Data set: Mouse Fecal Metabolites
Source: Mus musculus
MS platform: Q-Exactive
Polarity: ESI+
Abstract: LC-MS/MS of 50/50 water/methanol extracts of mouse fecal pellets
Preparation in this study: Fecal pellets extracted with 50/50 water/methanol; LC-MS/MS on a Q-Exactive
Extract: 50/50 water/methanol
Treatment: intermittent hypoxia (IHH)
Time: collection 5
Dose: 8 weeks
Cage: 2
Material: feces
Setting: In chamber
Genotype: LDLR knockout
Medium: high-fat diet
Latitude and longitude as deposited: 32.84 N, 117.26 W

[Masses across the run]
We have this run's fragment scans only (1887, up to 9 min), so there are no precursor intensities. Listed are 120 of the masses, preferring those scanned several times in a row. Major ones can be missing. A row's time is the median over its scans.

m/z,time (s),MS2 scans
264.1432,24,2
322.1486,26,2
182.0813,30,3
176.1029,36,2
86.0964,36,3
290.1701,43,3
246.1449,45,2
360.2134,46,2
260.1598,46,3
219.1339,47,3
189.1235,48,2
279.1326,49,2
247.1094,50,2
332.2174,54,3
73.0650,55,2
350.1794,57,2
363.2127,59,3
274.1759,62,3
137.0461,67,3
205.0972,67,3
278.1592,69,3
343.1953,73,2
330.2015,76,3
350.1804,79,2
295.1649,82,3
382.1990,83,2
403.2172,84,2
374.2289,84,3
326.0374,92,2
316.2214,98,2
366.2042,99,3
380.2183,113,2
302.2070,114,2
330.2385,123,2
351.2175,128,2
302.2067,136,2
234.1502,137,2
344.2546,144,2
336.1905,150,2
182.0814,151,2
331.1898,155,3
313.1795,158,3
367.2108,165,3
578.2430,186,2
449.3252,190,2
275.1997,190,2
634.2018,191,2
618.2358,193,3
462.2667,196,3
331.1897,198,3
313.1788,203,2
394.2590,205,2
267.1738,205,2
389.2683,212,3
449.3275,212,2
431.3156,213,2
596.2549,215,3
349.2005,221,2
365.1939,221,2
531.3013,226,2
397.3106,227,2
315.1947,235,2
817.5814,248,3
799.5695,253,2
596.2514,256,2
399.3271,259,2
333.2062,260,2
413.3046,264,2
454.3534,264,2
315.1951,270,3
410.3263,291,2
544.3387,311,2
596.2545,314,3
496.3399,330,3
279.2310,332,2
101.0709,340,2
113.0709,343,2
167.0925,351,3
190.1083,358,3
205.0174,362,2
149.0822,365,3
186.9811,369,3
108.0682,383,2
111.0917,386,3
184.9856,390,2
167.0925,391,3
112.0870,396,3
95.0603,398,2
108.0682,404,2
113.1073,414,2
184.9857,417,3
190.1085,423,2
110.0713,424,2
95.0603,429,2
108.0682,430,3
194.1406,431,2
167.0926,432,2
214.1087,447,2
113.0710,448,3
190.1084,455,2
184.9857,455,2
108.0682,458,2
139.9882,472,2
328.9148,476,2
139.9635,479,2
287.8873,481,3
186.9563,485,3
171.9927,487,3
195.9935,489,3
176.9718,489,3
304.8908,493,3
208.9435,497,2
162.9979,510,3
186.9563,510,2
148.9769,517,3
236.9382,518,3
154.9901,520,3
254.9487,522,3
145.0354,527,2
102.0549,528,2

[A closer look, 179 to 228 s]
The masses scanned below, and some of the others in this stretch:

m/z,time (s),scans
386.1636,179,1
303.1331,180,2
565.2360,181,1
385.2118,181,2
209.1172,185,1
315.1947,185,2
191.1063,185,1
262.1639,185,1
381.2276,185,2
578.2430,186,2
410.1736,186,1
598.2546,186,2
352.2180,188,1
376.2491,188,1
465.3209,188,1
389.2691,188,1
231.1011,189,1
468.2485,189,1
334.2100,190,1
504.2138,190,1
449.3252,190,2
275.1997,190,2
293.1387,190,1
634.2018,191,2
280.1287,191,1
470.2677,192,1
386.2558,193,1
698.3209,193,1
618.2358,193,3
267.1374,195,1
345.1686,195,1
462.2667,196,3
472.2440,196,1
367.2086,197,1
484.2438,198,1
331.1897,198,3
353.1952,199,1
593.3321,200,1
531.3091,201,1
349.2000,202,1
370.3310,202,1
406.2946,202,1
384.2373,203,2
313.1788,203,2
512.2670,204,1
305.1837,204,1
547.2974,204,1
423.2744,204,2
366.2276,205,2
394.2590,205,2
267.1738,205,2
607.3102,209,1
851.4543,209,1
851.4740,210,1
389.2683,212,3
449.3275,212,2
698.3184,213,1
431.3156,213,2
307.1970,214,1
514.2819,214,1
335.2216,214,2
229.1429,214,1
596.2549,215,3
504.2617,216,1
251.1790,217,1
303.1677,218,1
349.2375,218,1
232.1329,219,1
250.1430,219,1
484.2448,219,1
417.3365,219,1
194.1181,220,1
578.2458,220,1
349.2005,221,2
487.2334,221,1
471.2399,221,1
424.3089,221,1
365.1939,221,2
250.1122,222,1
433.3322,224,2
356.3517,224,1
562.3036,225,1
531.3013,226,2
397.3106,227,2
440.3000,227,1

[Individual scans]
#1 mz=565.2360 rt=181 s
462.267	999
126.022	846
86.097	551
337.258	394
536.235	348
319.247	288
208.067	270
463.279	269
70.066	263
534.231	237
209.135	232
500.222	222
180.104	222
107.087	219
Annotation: Low-mass fragments fit 107.087 C8H11+, 86.097 C5H12N+, 70.066 C4H8N+. No formula scored well. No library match.

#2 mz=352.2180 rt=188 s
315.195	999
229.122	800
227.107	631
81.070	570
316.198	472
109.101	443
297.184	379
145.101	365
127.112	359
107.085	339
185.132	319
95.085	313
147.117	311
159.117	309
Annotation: Reads as calcium adduct ion (CaC15H38NO3S+).

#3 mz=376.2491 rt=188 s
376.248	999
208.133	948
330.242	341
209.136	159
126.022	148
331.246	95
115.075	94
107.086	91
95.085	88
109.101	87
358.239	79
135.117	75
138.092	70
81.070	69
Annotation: Likely formula C22H33NO4 ([M+H]+, ion C22H34NO4+).
Structure candidates for C22H33NO4 [M+H]+, most likely first: CC1(C(=O)O)CCCC2(C)C1CCC1(C)C3=C(CCC12)CN(CCO)C3=O (in silico) (12%); CC1(C(=O)O)CCCC2(C)C1CCC1(C)C3=C(CCC12)C(=O)N(CCO)C3 (in silico) (3%); none of these (85%)
Peaks: 81.070: C6H9+; 95.085: C7H11+; 107.086: C8H11+; 109.101: C8H13+; 115.075: C6H11O2+; 135.117: C10H15+; 138.092: C8H12NO+; 208.133: C12H18NO2+; 330.242: C21H32NO2+; 358.239: C22H32NO3+; 376.248: C22H34NO4+ (precursor)

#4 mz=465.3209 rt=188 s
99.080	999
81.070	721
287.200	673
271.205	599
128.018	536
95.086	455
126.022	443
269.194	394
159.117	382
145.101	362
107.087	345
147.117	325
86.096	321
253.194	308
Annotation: Low-mass fragments fit 159.117 C12H15+, 147.117 C11H15+, 145.101 C11H13+, 95.086 C7H11+, 86.096 C5H12N+, 81.070 C6H9+. No formula scored well. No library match.

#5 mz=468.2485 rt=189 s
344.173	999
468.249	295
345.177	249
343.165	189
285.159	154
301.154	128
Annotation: Best ion formula, uncertain: C26H34N3O5+. May be an in-source fragment.
Peaks: 285.159: C17H21N2O2+; 301.154: C17H21N2O3+; 343.165: C19H23N2O4+; 344.173: C19H24N2O4+•; 468.249: C26H34N3O5+ (precursor)

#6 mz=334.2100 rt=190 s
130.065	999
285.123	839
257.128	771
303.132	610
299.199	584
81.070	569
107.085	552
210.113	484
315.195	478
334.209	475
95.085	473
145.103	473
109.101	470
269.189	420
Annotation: Best ion formula, uncertain: C20H29O4+. What was isolated is the M+1 isotope of that ion.

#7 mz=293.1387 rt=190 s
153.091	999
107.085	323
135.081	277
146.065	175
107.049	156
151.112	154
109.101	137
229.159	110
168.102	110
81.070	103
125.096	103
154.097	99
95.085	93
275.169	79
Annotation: Likely formula C16H20O5 ([M+H]+, ion C16H21O5+).
Peaks: 81.070: C6H9+; 95.085: C7H11+; 107.049: C7H7O+; 107.085: C8H11+; 109.101: C8H13+; 125.096: C8H13O+; 135.081: C9H11O+; 151.112: C10H15O+; 153.091: C9H13O2+

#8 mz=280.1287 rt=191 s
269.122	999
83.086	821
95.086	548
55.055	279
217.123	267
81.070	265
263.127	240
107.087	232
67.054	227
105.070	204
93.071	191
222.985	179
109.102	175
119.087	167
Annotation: Low-mass fragments fit 109.102 C8H13+, 105.070 C8H9+, 95.086 C7H11+, 93.071 C7H9+, 83.086 C6H11+, 81.070 C6H9+, 67.054 C5H7+, 55.055 C4H7+. No formula scored well. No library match.

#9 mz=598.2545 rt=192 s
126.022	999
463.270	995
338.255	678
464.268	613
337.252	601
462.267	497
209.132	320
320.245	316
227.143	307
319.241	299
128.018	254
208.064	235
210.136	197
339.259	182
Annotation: No formula scored well. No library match.

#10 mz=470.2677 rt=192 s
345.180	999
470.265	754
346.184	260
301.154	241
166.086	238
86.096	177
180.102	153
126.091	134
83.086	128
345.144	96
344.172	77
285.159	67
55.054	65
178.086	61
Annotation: Low-mass fragments fit 86.096 C5H12N+, 83.086 C6H11+, 55.054 C4H7+. No formula scored well. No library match.

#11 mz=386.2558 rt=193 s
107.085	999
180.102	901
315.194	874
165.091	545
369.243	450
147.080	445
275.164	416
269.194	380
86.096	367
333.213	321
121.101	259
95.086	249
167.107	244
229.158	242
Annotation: Best ion formula, uncertain: C20H36NO6+.
Peaks: 95.086: C7H11+; 107.085: C8H11+; 121.101: C9H13+; 147.080: C10H11O+; 165.091: C10H13O2+; 167.107: C10H15O2+; 180.102: C10H14NO2+; 275.164: C17H23O3+; 315.194: C20H27O3+

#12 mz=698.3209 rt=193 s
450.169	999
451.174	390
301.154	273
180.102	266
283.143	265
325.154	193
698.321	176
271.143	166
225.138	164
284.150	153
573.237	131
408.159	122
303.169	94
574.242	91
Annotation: Likely formula C35H47N5O8S ([M+H]+, ion C35H48N5O8S+). Class: Tetrapyrroles and derivatives.
Peaks: 180.102: C10H14NO2+; 303.169: C17H23N2O3+; 408.159: C19H26N3O5S+; 573.237: C28H37N4O7S+; 574.242: C33H36NO8+; 698.321: C35H48N5O8S+ (precursor)

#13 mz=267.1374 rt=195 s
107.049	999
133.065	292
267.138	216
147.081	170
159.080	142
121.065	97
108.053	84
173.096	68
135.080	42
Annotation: Likely formula C18H18O2 ([M+H]+, ion C18H19O2+).
Structure candidates for C18H18O2 [M+H]+, most likely first: 4b,5,6,10b,11,12-hexahydrochrysene-2,8-diol, Oc1ccc2c(c1)CCC1c3ccc(O)cc3CCC21 (8%); Oc1ccc2c(c1)CCC1(C2)Cc2ccc(O)cc2C1 (5%); Oc1ccc2c(c1)CC1(CC2)Cc2ccc(O)cc2C1 (4%); none of these (83%)
Peaks: 107.049: C7H7O+; 121.065: C8H9O+; 133.065: C9H9O+; 135.080: C9H11O+; 147.081: C10H11O+; 159.080: C11H11O+; 173.096: C12H13O+; 267.138: C18H19O2+ (precursor)

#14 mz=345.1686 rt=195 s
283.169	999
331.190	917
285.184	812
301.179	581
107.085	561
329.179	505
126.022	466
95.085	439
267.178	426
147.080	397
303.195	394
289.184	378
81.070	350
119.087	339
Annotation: Neutral losses: CO2 to 301.179. Low-mass fragments fit 107.085 C8H11+, 95.085 C7H11+, 81.070 C6H9+. No formula scored well. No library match.

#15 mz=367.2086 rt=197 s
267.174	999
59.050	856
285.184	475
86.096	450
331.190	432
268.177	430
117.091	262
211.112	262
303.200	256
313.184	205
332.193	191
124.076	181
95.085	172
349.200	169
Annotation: Neutral losses: H2O to 349.200, 2 H2O to 331.190. Low-mass fragments fit 95.085 C7H11+, 86.096 C5H12N+, 59.050 C3H7O+. No formula scored well. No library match.

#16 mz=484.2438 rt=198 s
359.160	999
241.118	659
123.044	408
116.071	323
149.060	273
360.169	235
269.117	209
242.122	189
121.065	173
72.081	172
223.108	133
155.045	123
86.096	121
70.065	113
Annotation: Best ion formula, uncertain: C26H34N3O6+. The call may need more than this one scan.
Peaks: 70.065: C4H8N+; 72.081: C4H10N+; 86.096: C5H12N+; 116.071: C5H10NO2+; 121.065: C8H9O+; 123.044: C7H7O2+; 149.060: C9H9O2+; 155.045: C6H7N2O3+; 223.108: C11H15N2O3+; 241.118: C11H17N2O4+; 269.117: C17H17O3+; 359.160: C19H23N2O5+; 360.169: C19H24N2O5+•

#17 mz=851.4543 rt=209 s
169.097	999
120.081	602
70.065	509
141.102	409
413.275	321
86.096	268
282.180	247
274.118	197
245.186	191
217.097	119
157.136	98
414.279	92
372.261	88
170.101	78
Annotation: Low-mass fragments fit 120.081 C8H10N+, 86.096 C5H12N+, 70.065 C4H8N+. No formula scored well. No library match.

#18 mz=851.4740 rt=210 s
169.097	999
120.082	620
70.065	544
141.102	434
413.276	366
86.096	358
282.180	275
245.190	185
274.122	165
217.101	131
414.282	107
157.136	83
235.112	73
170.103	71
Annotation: Low-mass fragments fit 86.096 C5H12N+, 70.065 C4H8N+. No formula scored well. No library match.

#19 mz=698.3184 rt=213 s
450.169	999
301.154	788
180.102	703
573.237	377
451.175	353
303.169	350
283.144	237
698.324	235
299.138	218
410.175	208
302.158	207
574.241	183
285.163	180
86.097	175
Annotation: Likely formula C35H47N5O8S ([M+H]+, ion C35H48N5O8S+). Class: Tetrapyrroles and derivatives.
Peaks: 86.097: C5H12N+; 180.102: C10H14NO2+; 573.237: C28H37N4O7S+; 698.324: C35H48N5O8S+ (precursor)

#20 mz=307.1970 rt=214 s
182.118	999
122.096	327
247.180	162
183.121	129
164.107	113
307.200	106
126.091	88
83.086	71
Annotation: Low-mass fragments fit 122.096 C8H12N+, 83.086 C6H11+. No formula scored well. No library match.

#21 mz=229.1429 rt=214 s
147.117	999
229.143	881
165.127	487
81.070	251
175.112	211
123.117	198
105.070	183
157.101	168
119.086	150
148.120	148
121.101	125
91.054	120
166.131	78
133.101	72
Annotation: Probably FA 12:2;O2, C12H20O4, as [M+H]+.
Peaks: 81.070: C6H9+; 91.054: C7H7+; 105.070: C8H9+; 119.086: C9H11+; 121.101: C9H13+; 123.117: C9H15+; 133.101: C10H13+; 147.117: C11H15+; 157.101: C12H13+; 165.127: C11H17O+; 175.112: C12H15O+; 229.143: C12H21O4+ (precursor)

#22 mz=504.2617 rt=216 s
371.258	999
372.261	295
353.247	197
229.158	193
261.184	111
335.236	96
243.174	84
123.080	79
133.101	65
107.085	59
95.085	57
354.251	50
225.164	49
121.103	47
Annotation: Ion formula C24H42NO8S+; adduct and structure open. Much of the strong signal is not assigned to this ion.

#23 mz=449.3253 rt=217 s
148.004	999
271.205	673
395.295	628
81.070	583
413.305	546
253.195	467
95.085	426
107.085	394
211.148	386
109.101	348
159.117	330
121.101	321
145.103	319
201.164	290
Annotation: Best ion formula, uncertain: C27H45O5+.
Peaks: 81.070: C6H9+; 95.085: C7H11+; 107.085: C8H11+; 109.101: C8H13+; 121.101: C9H13+; 159.117: C12H15+; 201.164: C15H21+; 211.148: C16H19+; 271.205: C19H27O+; 395.295: C27H39O2+; 413.305: C27H41O3+

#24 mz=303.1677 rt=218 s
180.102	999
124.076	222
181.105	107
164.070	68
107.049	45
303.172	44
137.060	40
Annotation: Best ion formula, uncertain: C17H23N2O3+.
Peaks: 107.049: C7H7O+; 124.076: C7H10NO+; 137.060: C8H9O2+; 164.070: C9H10NO2+; 180.102: C10H14NO2+; 303.172: C17H23N2O3+ (precursor)

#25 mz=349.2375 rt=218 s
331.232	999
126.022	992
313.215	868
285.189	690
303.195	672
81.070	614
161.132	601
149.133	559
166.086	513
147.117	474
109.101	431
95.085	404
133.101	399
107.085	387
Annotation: Likely formula C21H32O4 ([M+H]+, ion C21H33O4+).
Structure candidates for C21H32O4 [M+H]+, most likely first: Alfadolone, CC12CC(=O)C3C(CCC4CC(O)CCC43C)C1CCC2C(=O)CO (38%); CC(=O)C1(O)CCC2C3CCC4CC(O)CCC4(C)C3C(=O)CC21C (10%); none of these (52%)
Peaks: 81.070: C6H9+; 95.085: C7H11+; 107.085: C8H11+; 109.101: C8H13+; 133.101: C10H13+; 147.117: C11H15+; 149.133: C11H17+; 161.132: C12H17+; 303.195: C19H27O3+; 313.215: C21H29O2+

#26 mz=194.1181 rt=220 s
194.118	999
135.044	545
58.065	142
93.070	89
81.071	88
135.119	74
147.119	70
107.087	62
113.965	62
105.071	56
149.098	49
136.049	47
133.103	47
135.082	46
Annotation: Ion formula C11H16NO2+; adduct and structure open. A better scan would help confirm this.
Peaks: 58.065: C3H8N+; 81.071: C6H9+; 93.070: C7H9+; 105.071: C8H9+; 135.044: C8H7O2+; 194.118: C11H16NO2+ (precursor)

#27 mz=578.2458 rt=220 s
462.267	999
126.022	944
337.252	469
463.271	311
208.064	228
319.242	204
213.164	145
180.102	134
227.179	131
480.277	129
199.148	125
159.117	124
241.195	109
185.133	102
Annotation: Tentatively 3-Sulfocholyltaurine, CC(CCC(=O)NCCS(=O)(=O)O)C1CCC2C3C(O)CC4CC(OS(=O)(=O)O)CCC4(C)C3CC(O)C12C or a related isomer (C26H45NO10S2, [M+H-H2O]+). Class: Steroids and steroid derivatives.
Structure candidates, most likely first: 3-Sulfocholyltaurine, CC(CCC(=O)NCCS(=O)(=O)O)C1CCC2C3C(O)CC4CC(OS(=O)(=O)O)CCC4(C)C3CC(O)C12C as [M+H-H2O]+ (20%); CC(CCC(=O)NCCS(=O)(=O)O)C1CCC2C3C(OS(=O)(=O)O)CC4CC(O)CCC4(C)C3CC(O)C12C as [M+H-H2O]+ (7%); CC(CCC(=O)NCCS(=O)(=O)O)C1CCC2C3C(O)C=C4CC(OS(=O)(=O)O)CCC4(C)C3CCC12C as [M+H]+ (6%); none of these (67%)
Peaks: 126.022: C2H8NO3S+; 159.117: C12H15+; 180.102: C10H14NO2+; 185.133: C14H17+; 199.148: C15H19+; 208.064: C7H14NO4S+; 213.164: C16H21+; 227.179: C17H23+; 241.195: C18H25+; 319.242: C24H31+; 337.252: C24H33O+; 462.267: C22H40NO9+; 480.277: C26H42NO5S+

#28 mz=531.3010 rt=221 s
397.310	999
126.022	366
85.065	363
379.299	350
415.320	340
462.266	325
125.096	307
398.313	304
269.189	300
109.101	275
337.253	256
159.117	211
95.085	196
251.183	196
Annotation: Likely formula C27H46O8S ([M+H]+, ion C27H47O8S+). Class: Steroids and steroid derivatives. A better scan would help confirm this.
Peaks: 85.065: C5H9O+; 95.085: C7H11+; 109.101: C8H13+; 125.096: C8H13O+; 159.117: C12H15+; 251.183: C16H27S+; 269.189: C19H25O+; 337.253: C24H33O+

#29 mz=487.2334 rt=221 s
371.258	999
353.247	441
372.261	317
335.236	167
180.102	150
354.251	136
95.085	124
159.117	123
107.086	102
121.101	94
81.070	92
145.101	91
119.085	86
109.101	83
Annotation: Likely formula C24H38O8S ([M+H]+, ion C24H39O8S+). Much of the strong signal is not assigned to this ion.

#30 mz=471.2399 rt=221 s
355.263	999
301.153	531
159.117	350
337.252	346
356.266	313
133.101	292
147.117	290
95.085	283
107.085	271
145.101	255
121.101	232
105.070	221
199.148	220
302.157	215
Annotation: Best ion formula, uncertain: C24H39O7S+. Class: Steroids and steroid derivatives.
Peaks: 95.085: C7H11+; 105.070: C8H9+; 107.085: C8H11+; 121.101: C9H13+; 133.101: C10H13+; 145.101: C11H13+; 147.117: C11H15+; 159.117: C12H15+; 199.148: C15H19+

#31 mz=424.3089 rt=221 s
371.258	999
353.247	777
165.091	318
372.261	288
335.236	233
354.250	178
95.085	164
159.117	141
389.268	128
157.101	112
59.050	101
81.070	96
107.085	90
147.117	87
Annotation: Low-mass fragments fit 159.117 C12H15+, 157.101 C12H13+, 147.117 C11H15+, 107.085 C8H11+, 95.085 C7H11+, 81.070 C6H9+, 59.050 C3H7O+. No formula scored well. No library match.

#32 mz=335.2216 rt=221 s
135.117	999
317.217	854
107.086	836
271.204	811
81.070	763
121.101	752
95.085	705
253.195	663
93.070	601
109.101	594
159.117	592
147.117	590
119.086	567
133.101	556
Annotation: Likely formula C20H30O4 ([M+H]+, ion C20H31O4+).
Structure candidates for C20H30O4 [M+H]+, most likely first: CC1(C(=O)O)CCCC2(C)C3CCC4CC3(CCC12)CC4C(=O)O (10%); CC12CCC3C4(C)CCCC(C)(C(=O)O)C4CCC3(C1)C(O)C2=O (5%); C=CC1(C)CC(O)C2(CCC3C(C)(C(=O)O)CCCC3(C)C2=O)C1 (4%); CC1(O)C(=O)C23CCC4C(C)(C(=O)O)CCCC4(C)C2CCC1C3 (4%); none of these (77%)
Peaks: 81.070: C6H9+; 93.070: C7H9+; 95.085: C7H11+; 107.086: C8H11+; 109.101: C8H13+; 119.086: C9H11+; 121.101: C9H13+; 133.101: C10H13+; 135.117: C10H15+; 147.117: C11H15+; 159.117: C12H15+; 253.195: C19H25+; 271.204: C19H27O+

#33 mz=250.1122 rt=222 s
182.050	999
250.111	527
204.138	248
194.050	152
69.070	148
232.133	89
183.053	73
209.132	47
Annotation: Tentatively N-(3-methylbut-2-enyl)-2-methylsulfanyl-7H-purin-6-amine, CSc1nc(NCC=C(C)C)c2[nH]cnc2n1 (C11H15N5S, [M+H]+). Class: Imidazopyrimidines.
Structure candidates for C11H15N5S [M+H]+, most likely first: N-(3-methylbut-2-enyl)-2-methylsulfanyl-7H-purin-6-amine, CSc1nc(NCC=C(C)C)c2[nH]cnc2n1 (69%); none of these (31%)
Peaks: 69.070: C5H9+; 182.050: C6H8N5S+; 194.050: C7H8N5S+; 204.138: C11H16N4+•; 250.111: C11H16N5S+ (precursor)

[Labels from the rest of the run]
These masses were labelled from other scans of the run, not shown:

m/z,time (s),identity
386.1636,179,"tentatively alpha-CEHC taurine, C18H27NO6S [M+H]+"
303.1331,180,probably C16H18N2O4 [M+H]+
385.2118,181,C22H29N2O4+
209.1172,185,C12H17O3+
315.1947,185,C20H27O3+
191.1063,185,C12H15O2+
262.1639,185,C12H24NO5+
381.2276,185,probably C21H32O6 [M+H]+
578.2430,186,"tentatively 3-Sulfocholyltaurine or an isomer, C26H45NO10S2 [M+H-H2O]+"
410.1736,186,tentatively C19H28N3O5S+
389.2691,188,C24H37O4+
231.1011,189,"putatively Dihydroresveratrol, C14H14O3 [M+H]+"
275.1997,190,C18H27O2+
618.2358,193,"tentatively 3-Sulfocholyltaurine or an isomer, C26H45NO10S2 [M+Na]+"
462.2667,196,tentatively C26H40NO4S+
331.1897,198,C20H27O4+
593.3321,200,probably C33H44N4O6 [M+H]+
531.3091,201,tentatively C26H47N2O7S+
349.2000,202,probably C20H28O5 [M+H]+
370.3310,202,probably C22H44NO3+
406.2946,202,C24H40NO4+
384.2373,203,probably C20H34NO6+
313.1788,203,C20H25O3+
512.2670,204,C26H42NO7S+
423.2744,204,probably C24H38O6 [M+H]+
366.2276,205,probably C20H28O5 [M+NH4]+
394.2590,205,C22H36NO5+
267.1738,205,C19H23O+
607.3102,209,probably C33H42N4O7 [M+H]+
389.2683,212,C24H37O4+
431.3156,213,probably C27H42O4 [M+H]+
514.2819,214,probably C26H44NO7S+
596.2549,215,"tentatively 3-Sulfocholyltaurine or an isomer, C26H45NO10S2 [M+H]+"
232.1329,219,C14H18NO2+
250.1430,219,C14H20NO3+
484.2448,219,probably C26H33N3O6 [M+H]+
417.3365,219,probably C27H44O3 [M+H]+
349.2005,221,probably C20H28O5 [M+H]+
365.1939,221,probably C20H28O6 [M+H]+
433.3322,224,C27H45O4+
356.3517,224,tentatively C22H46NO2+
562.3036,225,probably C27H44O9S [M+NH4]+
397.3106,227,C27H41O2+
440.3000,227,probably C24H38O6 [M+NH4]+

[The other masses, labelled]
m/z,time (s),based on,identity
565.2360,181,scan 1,unlabelled
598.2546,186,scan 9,unlabelled
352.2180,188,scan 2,probably a calcium adduct ion
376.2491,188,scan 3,probably C22H33NO4 [M+H]+
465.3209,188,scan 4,unlabelled
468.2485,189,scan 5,tentatively C26H34N3O5+
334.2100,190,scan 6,perhaps an isotope peak of C20H29O4+
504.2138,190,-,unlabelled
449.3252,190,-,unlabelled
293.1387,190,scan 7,probably C16H20O5 [M+H]+
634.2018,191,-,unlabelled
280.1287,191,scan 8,unlabelled
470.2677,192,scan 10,unlabelled
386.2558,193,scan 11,tentatively C20H36NO6+
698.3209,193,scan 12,probably C35H47N5O8S [M+H]+
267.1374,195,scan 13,probably C18H18O2 [M+H]+
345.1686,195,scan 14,unlabelled
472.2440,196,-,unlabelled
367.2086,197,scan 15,unlabelled
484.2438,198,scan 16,tentatively C26H34N3O6+
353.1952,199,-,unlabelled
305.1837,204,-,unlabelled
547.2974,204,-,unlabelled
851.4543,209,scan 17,unlabelled
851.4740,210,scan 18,unlabelled
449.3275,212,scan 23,tentatively C27H45O5+
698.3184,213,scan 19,probably C35H47N5O8S [M+H]+
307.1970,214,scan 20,unlabelled
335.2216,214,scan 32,probably C20H30O4 [M+H]+
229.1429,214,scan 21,"likely FA 12:2;O2, C12H20O4 [M+H]+"
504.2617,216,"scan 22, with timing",probably [M+NH4]+ of the molecule that gives 487.2334 (C24H38O8S)
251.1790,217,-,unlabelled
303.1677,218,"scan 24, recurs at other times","tentatively C17H23N2O3+ (perhaps background, or a peak's tail)"
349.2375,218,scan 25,probably C21H32O4 [M+H]+
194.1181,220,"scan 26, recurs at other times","probably C11H16NO2+ (perhaps background, or a peak's tail)"
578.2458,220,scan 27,"tentatively 3-Sulfocholyltaurine or an isomer, C26H45NO10S2 [M+H-H2O]+"
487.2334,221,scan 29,probably C24H38O8S [M+H]+ (the spectrum may be mixed)
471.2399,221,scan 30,tentatively C24H39O7S+
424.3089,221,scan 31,unlabelled
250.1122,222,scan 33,"tentatively N-(3-methylbut-2-enyl)-2-methylsulfanyl-7H-purin-6-amine, C11H15N5S [M+H]+"
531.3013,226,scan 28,probably C27H46O8S [M+H]+

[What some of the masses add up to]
- At 221 s, 2 masses probably come from one molecule, C24H38O8S: 487.2334 [M+H]+ and 504.2617 [M+NH4]+.